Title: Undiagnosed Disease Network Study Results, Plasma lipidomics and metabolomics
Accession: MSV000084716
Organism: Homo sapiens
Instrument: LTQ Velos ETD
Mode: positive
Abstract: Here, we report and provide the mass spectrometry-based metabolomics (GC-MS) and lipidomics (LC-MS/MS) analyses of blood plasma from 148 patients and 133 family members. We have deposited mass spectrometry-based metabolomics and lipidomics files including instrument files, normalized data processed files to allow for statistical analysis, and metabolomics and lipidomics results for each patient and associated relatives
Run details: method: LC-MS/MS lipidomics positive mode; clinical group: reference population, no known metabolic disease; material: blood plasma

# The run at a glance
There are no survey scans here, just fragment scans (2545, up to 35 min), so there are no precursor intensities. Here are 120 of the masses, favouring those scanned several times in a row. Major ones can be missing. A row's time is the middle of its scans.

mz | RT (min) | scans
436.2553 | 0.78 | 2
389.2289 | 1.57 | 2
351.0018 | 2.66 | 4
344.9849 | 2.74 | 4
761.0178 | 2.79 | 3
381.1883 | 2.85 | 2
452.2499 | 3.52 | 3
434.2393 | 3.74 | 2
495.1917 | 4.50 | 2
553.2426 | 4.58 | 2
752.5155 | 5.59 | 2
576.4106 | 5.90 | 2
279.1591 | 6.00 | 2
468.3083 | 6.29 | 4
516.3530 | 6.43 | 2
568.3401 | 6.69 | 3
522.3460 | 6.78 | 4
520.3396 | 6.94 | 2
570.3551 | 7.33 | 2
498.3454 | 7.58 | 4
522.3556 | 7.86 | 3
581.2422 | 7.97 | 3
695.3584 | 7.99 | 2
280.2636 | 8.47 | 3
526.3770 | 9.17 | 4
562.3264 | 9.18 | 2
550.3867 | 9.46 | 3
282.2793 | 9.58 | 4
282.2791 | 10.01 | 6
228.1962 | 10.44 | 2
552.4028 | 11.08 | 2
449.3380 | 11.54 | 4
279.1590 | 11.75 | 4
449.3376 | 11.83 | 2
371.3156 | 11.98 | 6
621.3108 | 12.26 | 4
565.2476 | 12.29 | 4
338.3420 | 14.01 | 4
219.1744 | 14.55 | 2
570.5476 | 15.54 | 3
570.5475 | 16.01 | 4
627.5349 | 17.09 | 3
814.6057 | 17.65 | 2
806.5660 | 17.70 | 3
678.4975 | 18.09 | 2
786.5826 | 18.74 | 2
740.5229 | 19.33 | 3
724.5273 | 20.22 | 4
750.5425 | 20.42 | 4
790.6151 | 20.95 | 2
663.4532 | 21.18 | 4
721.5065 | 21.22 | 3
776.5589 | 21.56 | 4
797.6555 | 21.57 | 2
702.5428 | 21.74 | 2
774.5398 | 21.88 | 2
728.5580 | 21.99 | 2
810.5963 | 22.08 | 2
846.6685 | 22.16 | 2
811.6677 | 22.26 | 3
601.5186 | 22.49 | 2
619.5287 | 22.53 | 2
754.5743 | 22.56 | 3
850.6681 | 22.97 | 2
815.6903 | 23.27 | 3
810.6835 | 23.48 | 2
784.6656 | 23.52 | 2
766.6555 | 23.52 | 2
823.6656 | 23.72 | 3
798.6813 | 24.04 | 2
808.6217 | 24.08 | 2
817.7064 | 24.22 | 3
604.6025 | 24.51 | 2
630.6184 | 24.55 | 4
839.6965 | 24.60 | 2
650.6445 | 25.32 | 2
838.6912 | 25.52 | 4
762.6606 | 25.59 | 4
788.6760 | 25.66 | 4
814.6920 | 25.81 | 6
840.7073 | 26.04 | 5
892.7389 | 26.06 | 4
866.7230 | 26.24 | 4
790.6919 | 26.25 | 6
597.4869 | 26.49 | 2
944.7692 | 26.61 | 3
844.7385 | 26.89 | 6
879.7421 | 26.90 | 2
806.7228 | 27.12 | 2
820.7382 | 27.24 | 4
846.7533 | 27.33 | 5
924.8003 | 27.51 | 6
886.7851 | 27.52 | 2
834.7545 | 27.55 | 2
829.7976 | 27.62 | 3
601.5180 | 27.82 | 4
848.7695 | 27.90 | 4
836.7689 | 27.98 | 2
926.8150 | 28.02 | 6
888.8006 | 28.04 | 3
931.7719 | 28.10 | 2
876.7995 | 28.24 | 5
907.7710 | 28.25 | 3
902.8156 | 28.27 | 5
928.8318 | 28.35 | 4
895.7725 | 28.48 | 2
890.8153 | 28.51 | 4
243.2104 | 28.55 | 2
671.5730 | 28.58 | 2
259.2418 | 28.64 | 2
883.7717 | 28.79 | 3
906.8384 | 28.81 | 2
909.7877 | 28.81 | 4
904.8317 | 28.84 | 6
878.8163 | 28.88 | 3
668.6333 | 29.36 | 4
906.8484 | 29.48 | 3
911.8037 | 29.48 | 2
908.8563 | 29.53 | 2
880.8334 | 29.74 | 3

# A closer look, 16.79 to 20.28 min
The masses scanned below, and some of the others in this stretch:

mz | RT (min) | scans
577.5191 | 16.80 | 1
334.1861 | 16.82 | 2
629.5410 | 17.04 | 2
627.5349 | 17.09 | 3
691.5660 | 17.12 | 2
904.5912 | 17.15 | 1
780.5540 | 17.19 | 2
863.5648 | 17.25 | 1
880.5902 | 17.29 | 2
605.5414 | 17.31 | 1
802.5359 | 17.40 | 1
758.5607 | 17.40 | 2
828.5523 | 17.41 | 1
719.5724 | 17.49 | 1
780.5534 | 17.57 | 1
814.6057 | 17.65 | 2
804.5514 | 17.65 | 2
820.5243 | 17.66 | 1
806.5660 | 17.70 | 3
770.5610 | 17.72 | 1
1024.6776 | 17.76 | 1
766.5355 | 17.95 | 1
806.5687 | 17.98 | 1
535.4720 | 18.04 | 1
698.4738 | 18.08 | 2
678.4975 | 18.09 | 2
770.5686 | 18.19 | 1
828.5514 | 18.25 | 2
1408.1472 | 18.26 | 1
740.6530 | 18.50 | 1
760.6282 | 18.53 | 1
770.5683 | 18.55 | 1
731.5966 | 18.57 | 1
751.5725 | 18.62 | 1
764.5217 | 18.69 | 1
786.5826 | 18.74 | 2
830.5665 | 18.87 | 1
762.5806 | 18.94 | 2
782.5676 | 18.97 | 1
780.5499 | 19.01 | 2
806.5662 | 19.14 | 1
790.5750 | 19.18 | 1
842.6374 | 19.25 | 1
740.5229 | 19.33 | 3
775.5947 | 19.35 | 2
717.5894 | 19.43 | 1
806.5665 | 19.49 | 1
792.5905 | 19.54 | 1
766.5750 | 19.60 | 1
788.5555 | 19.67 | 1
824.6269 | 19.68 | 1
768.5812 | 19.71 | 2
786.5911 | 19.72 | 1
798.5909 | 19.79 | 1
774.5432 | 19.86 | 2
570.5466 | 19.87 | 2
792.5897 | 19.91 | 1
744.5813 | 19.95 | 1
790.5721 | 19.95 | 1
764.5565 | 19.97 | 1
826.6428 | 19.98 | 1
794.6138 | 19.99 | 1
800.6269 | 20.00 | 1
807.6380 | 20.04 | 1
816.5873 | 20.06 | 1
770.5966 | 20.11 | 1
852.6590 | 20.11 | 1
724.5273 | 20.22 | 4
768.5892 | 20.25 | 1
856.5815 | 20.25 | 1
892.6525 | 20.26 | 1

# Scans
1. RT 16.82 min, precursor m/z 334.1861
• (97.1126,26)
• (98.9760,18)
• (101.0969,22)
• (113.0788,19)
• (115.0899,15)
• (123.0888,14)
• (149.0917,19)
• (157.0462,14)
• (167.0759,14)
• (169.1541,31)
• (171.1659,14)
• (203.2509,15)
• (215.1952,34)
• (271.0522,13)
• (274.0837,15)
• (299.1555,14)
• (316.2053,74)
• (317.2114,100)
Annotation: Fragments with one fitting formula: 149.0917 C5H13N2O3+. Formula: undetermined. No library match.

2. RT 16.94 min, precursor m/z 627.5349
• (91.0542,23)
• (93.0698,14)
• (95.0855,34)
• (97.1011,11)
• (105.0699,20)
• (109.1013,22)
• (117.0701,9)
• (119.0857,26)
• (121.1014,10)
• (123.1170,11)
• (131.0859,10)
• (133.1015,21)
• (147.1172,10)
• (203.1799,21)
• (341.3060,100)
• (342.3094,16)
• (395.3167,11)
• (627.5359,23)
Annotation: Best ion formula, uncertain: C41H71O4+.
Annotated peaks: m/z 627.5359 precursor | m/z 395.3167 C24H43O4+ | m/z 341.3060 C21H41O3+ | m/z 203.1799 C15H23+ | m/z 147.1172 C11H15+ | m/z 133.1015 C10H13+ | m/z 131.0859 C10H11+ | m/z 123.1170 C9H15+ | m/z 121.1014 C9H13+ | m/z 119.0857 C9H11+ | m/z 117.0701 C9H9+ | m/z 109.1013 C8H13+ | m/z 105.0699 C8H9+ | m/z 97.1011 C7H13+ | m/z 95.0855 C7H11+ | m/z 93.0698 C7H9+ | m/z 91.0542 C7H7+

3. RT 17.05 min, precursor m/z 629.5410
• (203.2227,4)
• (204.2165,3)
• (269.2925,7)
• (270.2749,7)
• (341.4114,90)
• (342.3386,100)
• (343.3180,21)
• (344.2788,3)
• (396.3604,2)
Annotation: Best ion formula, uncertain: C41H71O4+. What was isolated is the M+2 isotope of that ion.

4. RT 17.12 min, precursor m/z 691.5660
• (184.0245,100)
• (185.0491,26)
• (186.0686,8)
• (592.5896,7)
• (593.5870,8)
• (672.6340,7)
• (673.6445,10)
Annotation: Likely inorganic or metal-containing ion. This scan alone may not settle the call. Confidence 0.56.

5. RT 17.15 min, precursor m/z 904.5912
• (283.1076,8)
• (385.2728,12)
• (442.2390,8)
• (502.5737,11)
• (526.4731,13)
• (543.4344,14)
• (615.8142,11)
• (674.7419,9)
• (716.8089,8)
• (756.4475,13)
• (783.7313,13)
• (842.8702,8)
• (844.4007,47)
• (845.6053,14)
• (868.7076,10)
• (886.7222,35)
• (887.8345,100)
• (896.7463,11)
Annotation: Best ion formula, uncertain: C47H87NO13P+.

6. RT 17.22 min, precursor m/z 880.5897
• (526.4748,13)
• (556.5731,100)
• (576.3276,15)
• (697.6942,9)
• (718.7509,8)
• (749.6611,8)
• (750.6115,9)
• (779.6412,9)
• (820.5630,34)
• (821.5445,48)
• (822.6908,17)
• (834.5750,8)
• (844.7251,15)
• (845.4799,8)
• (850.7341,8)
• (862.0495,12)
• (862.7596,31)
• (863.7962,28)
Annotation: Best ion formula, uncertain: C45H87NO13P+. This scan alone may not settle the call. Confidence 0.69.
Annotated peaks: m/z 821.5445 C42H80NO12P+• | m/z 750.6115 C41H84NO10+

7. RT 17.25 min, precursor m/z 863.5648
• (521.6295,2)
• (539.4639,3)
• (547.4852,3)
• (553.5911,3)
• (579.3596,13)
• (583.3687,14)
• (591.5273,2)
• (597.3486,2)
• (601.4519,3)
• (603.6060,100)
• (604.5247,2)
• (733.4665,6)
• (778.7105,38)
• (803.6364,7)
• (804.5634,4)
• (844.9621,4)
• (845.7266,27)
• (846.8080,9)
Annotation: Likely formula C45H83O13P ([M+H]+, ion C45H84O13P+). This scan alone may not settle the call. Confidence 0.71.
Annotated peaks: m/z 733.4665 C38H70O11P+ | m/z 603.6060 C41H79O2+

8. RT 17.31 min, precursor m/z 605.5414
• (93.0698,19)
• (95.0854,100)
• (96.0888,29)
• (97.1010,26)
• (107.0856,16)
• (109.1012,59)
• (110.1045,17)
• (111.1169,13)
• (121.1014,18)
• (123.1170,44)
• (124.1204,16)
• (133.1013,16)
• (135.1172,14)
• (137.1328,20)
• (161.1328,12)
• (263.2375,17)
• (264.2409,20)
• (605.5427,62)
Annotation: Fragments with one fitting formula: 161.1328 C12H17+, 137.1328 C10H17+, 135.1172 C10H15+, 133.1013 C10H13+, 123.1170 C9H15+, 121.1014 C9H13+, 111.1169 C8H15+, 109.1012 C8H13+, 107.0856 C8H11+, 97.1010 C7H13+, 95.0854 C7H11+, 93.0698 C7H9+. Formula candidates: C41H69N2O+ 0.09. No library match.

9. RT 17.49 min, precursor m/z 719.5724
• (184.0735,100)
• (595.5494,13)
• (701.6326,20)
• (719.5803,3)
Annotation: A weak lead: SM 34:1;O3, C39H79N2O7P, [M+H]+. This scan alone may not settle the call. Confidence 0.67.
Annotated peaks: m/z 184.0735 C5H15NO4P+

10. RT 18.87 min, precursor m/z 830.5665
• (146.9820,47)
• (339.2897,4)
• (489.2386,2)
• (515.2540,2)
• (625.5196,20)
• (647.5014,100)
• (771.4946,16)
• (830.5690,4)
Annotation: Likely formula C46H82NO8P ([M+Na]+, ion C46H82NNaO8P+). Confidence 0.78. Likely class: Glycerophospholipids.
Annotated peaks: m/z 830.5690 precursor | m/z 771.4946 C43H73NaO8P+ loss of C3H9N | m/z 146.9820 C2H5NaO4P+

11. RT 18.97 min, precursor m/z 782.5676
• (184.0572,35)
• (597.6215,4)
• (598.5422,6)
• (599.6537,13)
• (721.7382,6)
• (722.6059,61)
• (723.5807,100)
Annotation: Best ion formula, uncertain: C44H81NO8P+.

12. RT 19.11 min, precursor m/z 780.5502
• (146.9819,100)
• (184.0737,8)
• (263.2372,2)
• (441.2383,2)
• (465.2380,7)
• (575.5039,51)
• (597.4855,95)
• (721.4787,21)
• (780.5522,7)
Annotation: Likely formula C42H80NO8P ([M+Na]+, ion C42H80NNaO8P+). Confidence 0.83. Likely class: Glycerophospholipids.
Annotated peaks: m/z 780.5522 precursor | m/z 721.4787 C39H71NaO8P+ loss of C3H9N | m/z 575.5039 C37H67O4+ | m/z 465.2380 C23H39NaO6P+ | m/z 146.9819 C2H5NaO4P+

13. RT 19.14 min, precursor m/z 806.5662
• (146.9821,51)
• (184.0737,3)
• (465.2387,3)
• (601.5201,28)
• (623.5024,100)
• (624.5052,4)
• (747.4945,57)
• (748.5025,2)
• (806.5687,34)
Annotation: Best ion formula, uncertain: C44H82NNaO8P+. Confidence 0.74.
Annotated peaks: m/z 806.5687 precursor | m/z 747.4945 C41H73NaO8P+ loss of C3H9N | m/z 601.5201 C39H69O4+ | m/z 146.9821 C2H5NaO4P+

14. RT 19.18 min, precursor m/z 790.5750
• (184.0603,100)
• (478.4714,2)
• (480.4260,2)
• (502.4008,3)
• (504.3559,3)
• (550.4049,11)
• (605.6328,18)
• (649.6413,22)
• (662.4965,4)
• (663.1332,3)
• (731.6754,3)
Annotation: Probably PC O-38:7, C46H80NO7P, as [M+H]+. This scan alone may not settle the call. Confidence 0.76.
Annotated peaks: m/z 184.0603 C8H10NO4+

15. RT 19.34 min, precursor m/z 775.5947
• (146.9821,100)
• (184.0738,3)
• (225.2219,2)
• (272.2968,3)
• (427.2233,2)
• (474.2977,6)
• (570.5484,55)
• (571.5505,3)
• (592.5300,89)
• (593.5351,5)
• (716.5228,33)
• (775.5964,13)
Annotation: Best ion formula, uncertain: C42H84N2O8P+. Confidence 0.80. Likely class: Glycerophospholipids. This scan alone may not settle the call.
Annotated peaks: m/z 775.5964 precursor | m/z 716.5228 C39H75NO8P+ loss of C3H9N | m/z 592.5300 C37H70NO4+ | m/z 474.2977 C24H45NO6P+

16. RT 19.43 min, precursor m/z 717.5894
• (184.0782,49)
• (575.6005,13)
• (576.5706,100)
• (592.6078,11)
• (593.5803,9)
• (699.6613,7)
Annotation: Best ion formula, uncertain: C40H82N2O6P+. Confidence 0.88.
Annotated peaks: m/z 576.5706 C38H74NO2+

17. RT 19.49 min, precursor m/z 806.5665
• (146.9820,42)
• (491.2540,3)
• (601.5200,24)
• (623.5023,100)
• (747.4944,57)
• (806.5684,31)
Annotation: Probably PC 36:3, C44H82NO8P, as [M+Na]+. Confidence 0.83.
Annotated peaks: m/z 806.5684 precursor | m/z 747.4944 C41H73NaO8P+ loss of C3H9N | m/z 601.5200 C39H69O4+ | m/z 146.9820 C2H5NaO4P+

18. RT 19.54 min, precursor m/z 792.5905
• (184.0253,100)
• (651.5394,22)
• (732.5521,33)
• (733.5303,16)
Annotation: Ion formula C46H83NO7P+; adduct and structure open. This scan alone may not settle the call.

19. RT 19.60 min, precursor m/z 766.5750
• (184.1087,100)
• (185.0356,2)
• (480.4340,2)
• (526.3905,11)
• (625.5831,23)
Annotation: Best ion formula, uncertain: C44H81NO7P+. This scan alone may not settle the call. Confidence 0.75.

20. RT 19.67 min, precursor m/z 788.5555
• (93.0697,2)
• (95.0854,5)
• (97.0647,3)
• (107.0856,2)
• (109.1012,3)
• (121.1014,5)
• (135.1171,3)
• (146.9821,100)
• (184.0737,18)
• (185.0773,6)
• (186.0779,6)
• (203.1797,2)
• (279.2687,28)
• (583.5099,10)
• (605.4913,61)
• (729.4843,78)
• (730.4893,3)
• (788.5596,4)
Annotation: [M+Na]+ of PC O-36:5, C44H80NO7P. Confidence 0.91.
Annotated peaks: m/z 788.5596 precursor | m/z 729.4843 C41H71NaO7P+ loss of C3H9N | m/z 583.5099 C39H67O3+ | m/z 279.2687 C19H35O+ | m/z 146.9821 C2H5NaO4P+ | m/z 121.1014 C9H13+ | m/z 95.0854 C7H11+

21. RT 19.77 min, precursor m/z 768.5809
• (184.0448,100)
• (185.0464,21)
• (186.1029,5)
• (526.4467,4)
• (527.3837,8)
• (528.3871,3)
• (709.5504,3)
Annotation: Best ion formula, uncertain: C44H81NO7P+. What was isolated is the M+2 isotope of that ion.

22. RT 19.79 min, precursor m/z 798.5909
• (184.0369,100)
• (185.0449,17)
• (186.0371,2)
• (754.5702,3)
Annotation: A weak lead: PE 40:4, C45H82NO8P, [M+H]+. What was isolated is the M+2 isotope of that ion. Confidence 0.53.

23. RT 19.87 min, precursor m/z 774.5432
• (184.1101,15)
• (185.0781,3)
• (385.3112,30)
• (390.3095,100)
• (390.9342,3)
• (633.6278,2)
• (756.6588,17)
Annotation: Ion formula C45H77NO7P+; adduct and structure open. This scan alone may not settle the call.

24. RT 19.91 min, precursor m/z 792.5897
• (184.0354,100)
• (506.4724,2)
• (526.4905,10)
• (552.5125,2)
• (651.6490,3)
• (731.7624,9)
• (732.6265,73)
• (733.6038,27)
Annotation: Best ion formula, uncertain: C46H83NO7P+. This scan alone may not settle the call.

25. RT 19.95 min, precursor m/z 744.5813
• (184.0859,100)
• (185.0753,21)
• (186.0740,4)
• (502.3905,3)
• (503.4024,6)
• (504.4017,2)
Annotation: Best ion formula, uncertain: C42H81NO7P+. What was isolated is the M+2 isotope of that ion. Confidence 0.51.

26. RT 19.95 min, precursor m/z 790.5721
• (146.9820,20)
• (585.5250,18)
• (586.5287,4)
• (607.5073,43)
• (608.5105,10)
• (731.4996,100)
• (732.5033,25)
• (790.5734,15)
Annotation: Likely formula C44H82NO7P ([M+Na]+, ion C44H82NNaO7P+). Confidence 0.73. Likely class: Glycerophospholipids.
Annotated peaks: m/z 790.5734 precursor | m/z 731.4996 C41H73NaO7P+ loss of C3H9N | m/z 585.5250 C39H69O3+ | m/z 146.9820 C2H5NaO4P+

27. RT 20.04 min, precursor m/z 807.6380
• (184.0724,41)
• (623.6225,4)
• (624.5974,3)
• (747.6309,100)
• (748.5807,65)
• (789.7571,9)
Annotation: Probably SM 42:5;O2, C47H87N2O6P, as [M+H]+.

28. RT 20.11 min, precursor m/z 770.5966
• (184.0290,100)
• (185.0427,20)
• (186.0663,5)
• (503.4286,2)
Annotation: Best ion formula, uncertain: C44H83NO7P+. What was isolated is the M+2 isotope of that ion. Confidence 0.56.

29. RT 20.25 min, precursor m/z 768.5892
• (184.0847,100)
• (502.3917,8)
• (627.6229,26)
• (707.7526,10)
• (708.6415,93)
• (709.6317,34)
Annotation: Best ion formula, uncertain: C44H83NO7P+. This scan alone may not settle the call.

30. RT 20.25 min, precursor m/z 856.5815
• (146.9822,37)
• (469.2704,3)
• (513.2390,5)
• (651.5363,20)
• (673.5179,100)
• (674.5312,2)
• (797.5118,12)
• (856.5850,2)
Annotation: A weak lead: PC 40:6, C48H84NO8P, [M+Na]+. Confidence 0.61.
Annotated peaks: m/z 856.5850 precursor | m/z 797.5118 C45H75NaO8P+ loss of C3H9N | m/z 651.5363 C43H71O4+ | m/z 513.2390 C27H39NaO6P+ | m/z 146.9822 C2H5NaO4P+

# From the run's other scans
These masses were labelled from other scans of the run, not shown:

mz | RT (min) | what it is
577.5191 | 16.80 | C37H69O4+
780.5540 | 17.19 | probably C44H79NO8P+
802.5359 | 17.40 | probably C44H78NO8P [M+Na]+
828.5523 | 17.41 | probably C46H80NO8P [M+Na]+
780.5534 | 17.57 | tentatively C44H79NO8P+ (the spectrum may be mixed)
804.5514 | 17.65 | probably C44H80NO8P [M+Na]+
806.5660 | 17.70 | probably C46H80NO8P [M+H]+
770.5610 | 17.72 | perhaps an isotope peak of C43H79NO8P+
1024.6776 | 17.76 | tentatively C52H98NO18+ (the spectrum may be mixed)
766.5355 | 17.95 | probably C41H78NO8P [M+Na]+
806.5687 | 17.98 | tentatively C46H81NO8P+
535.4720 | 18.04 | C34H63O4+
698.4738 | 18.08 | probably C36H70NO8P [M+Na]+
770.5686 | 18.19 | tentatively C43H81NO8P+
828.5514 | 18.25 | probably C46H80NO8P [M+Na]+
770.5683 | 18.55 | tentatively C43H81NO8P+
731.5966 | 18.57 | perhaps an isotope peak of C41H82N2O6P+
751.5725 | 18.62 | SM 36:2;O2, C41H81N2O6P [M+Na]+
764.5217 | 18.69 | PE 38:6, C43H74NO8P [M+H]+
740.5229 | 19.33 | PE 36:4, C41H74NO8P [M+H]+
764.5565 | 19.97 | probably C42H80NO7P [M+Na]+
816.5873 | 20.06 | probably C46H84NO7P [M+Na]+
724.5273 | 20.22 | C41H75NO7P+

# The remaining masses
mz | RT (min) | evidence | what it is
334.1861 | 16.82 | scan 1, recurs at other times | unassigned (perhaps background, or a peak's tail)
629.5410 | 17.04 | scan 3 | perhaps an isotope peak of C41H71O4+
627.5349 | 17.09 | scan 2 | tentatively C41H71O4+
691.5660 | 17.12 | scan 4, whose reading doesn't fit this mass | unassigned
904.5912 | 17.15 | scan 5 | tentatively C47H87NO13P+
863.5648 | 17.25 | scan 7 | probably C45H83O13P [M+H]+
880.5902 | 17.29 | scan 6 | tentatively C45H87NO13P+
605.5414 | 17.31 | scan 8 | unassigned
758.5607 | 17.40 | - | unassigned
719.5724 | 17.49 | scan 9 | tentatively SM 34:1;O3, C39H79N2O7P [M+H]+
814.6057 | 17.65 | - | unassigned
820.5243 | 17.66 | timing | probably [M+K]+ of the molecule that gives 804.5514 (C44H80NO8P)
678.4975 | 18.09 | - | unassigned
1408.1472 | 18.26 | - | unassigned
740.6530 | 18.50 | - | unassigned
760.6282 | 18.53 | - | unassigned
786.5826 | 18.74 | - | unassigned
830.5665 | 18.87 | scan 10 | probably C46H82NO8P [M+Na]+
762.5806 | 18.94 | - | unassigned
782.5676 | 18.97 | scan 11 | tentatively C44H81NO8P+
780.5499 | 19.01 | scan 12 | probably C42H80NO8P [M+Na]+
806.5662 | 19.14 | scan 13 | tentatively C44H82NNaO8P+
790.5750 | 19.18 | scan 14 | likely PC O-38:7, C46H80NO7P [M+H]+
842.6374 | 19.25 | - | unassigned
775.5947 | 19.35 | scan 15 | tentatively C42H84N2O8P+
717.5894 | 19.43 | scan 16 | tentatively C40H82N2O6P+
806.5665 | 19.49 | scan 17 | likely PC 36:3, C44H82NO8P [M+Na]+
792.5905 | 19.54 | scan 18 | probably C46H83NO7P+
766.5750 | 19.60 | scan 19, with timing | probably [M+H]+ of the molecule that gives 788.5555 (PC O-36:5)
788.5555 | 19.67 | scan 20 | PC O-36:5, C44H80NO7P [M+Na]+
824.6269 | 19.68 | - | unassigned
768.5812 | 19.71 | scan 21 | perhaps an isotope peak of C44H81NO7P+
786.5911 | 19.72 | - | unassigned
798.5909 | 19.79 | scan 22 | perhaps an isotope peak of C45H83NO8P+
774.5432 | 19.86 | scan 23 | probably C45H77NO7P+
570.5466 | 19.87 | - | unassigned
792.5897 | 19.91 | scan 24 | tentatively C46H83NO7P+
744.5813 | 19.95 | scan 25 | perhaps an isotope peak of C42H81NO7P+
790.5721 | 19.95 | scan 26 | probably C44H82NO7P [M+Na]+
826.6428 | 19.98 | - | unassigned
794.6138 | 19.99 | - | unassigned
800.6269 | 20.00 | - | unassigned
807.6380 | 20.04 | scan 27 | likely SM 42:5;O2, C47H87N2O6P [M+H]+
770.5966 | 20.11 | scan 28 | perhaps an isotope peak of C44H83NO7P+
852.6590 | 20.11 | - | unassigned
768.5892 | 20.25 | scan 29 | tentatively C44H83NO7P+
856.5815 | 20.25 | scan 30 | tentatively PC 40:6, C48H84NO8P [M+Na]+
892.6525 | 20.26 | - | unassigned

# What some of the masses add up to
- At 17.65 min, 2 masses probably come from one molecule, C44H80NO8P: 804.5514 [M+Na]+ and 820.5243 [M+K]+.
- At 19.67 min, 2 masses probably come from one molecule, PC O-36:5 (C44H80NO7P): 788.5555 [M+Na]+ and 766.5750 [M+H]+.